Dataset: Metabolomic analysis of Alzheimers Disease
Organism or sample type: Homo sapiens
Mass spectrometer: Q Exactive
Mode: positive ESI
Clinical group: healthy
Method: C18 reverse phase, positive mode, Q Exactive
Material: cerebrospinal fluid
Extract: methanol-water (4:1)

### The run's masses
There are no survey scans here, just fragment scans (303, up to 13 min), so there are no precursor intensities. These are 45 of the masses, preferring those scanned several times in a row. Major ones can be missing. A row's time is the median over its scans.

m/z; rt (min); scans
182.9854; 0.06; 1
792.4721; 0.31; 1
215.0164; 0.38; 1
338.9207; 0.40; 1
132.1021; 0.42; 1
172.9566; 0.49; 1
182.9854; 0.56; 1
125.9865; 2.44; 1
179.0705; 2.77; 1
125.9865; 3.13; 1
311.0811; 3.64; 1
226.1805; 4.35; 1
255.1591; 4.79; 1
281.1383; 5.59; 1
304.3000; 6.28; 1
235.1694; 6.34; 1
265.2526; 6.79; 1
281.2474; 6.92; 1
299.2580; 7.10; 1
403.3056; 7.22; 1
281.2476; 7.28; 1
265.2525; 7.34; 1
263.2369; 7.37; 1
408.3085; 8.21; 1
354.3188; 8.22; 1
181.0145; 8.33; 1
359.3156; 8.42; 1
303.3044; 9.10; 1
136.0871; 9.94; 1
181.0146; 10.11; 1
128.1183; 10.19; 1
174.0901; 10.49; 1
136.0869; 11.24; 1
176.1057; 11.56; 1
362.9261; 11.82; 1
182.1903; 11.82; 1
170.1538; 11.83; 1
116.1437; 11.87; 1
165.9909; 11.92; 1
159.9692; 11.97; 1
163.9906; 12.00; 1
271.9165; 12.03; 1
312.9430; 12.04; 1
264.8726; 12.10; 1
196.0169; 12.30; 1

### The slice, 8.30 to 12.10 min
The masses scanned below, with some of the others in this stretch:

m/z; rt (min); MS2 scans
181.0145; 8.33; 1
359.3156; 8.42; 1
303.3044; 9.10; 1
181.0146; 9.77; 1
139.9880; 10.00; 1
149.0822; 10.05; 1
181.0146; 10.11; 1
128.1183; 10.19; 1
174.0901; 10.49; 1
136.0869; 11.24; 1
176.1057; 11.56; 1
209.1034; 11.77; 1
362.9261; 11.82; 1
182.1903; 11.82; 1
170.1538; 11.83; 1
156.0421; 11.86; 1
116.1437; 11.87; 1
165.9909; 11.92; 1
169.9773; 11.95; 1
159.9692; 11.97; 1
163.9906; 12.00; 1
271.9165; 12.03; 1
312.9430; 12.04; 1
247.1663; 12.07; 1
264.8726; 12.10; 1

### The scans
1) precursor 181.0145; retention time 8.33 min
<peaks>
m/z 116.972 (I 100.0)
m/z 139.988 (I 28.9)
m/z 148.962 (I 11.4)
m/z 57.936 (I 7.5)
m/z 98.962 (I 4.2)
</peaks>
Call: Likely inorganic or metal-containing ion. (p = 0.80)

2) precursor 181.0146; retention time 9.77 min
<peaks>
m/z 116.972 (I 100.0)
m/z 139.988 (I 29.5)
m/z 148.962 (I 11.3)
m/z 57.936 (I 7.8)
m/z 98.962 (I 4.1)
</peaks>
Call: Likely inorganic or metal-containing ion. (p = 0.80)

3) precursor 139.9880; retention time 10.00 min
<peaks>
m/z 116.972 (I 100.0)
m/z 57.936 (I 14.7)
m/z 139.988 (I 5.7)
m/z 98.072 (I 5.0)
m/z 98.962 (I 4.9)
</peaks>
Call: Probably not a sample metabolite as such: nickel adduct ion, NiC4H6N2+. (p = 0.60)

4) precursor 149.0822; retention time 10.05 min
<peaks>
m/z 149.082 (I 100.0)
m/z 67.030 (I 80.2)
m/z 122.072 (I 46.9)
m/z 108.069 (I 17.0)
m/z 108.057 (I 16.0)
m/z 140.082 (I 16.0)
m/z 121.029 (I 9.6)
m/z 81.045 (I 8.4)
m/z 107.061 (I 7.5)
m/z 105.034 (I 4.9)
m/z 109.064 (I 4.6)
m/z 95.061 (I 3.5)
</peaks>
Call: Ion C7H9N4+, likely [M+H]+ of C7H8N4; structure open. (p = 0.87).
Assigned peaks: m/z 67.030 C3H3N2+ | m/z 81.045 C4H5N2+ | m/z 95.061 C5H7N2+ | m/z 107.061 C6H7N2+ | m/z 108.057 C5H6N3+ | m/z 108.069 C6H8N2+• | m/z 122.072 C6H8N3+ | m/z 149.082 C7H9N4+ (precursor)
Candidates for C7H8N4 [M+H]+, with the chance of each: (2,6-dimethylpyrimidin-4-yl)cyanamide, Cc1cc(NC#N)nc(C)n1: 15% | 5,7-dimethyl-[1,2,4]triazolo[1,5-a]pyrimidine, Cc1cc(C)n2ncnc2n1: 10% | 5,7-dimethyl-[1,2,4]triazolo[4,3-c]pyrimidine, Cc1cc2nncn2c(C)n1: 5% | 5,7-Dimethyl-[1,2,4]triazolo[4,3-a]pyrimidine, Cc1cc(C)n2cnnc2n1: 3% | not listed: 67%

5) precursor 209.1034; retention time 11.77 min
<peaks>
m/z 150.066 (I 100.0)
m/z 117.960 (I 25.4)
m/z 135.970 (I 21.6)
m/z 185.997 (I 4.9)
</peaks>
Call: Fragments with one fitting formula: 150.066 C7H8N3O+. Tentative formulas, best first: C9H13N4O2+ 0.15. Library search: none.

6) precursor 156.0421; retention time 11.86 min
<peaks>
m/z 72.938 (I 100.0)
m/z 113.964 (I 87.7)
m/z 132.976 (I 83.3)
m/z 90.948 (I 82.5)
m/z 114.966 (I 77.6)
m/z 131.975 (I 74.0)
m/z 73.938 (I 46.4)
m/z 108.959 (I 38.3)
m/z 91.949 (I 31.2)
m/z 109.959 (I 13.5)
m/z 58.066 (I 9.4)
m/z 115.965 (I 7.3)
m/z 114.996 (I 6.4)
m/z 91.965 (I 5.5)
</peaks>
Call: Likely inorganic or metal-containing ion. (p = 0.80)

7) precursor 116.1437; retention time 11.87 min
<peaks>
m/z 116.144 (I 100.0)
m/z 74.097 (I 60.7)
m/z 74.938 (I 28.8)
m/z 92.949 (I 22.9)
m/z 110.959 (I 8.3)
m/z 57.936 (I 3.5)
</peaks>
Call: Ion C7H18N+, likely [M+H]+ of C7H17N; structure open. (p = 0.83). Class: Organonitrogen compounds.
Assigned peaks: m/z 74.097 C4H12N+ | m/z 116.144 C7H18N+ (precursor)

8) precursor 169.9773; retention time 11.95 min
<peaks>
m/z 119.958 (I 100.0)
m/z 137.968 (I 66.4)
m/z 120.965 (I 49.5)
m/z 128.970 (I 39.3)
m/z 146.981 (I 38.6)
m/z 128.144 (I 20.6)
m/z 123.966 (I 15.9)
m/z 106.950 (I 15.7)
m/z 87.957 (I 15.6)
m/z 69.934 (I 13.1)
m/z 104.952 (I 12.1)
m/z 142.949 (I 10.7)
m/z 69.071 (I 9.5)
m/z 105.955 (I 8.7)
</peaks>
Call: Likely inorganic or metal-containing ion. (p = 0.80)

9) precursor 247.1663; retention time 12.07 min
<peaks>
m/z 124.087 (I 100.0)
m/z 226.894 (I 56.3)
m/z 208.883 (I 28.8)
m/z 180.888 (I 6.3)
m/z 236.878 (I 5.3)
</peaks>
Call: Tentative composition C12H19N6+. The call may need more than this one scan. (p = 0.55).
Assigned peaks: m/z 124.087 C6H10N3+

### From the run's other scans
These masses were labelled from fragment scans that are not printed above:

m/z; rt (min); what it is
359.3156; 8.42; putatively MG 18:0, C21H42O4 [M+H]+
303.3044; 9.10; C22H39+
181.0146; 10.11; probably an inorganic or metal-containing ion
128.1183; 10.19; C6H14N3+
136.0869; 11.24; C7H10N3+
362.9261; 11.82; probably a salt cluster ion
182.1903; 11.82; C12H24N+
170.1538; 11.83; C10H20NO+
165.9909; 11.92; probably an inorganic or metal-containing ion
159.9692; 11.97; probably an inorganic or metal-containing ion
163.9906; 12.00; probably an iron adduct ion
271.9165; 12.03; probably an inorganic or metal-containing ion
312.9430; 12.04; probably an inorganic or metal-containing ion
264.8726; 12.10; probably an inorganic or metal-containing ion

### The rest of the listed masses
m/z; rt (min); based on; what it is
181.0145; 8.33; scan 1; probably an inorganic or metal-containing ion
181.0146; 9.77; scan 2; probably an inorganic or metal-containing ion
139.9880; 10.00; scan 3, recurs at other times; probably a nickel adduct ion (perhaps background, or a peak's tail)
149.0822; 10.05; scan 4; probably C7H8N4 [M+H]+
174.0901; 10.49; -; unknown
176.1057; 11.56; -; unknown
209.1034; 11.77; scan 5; unknown
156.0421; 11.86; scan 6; probably an inorganic or metal-containing ion
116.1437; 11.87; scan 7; probably C7H17N [M+H]+
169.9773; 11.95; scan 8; probably an inorganic or metal-containing ion
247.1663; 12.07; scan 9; tentatively C12H19N6+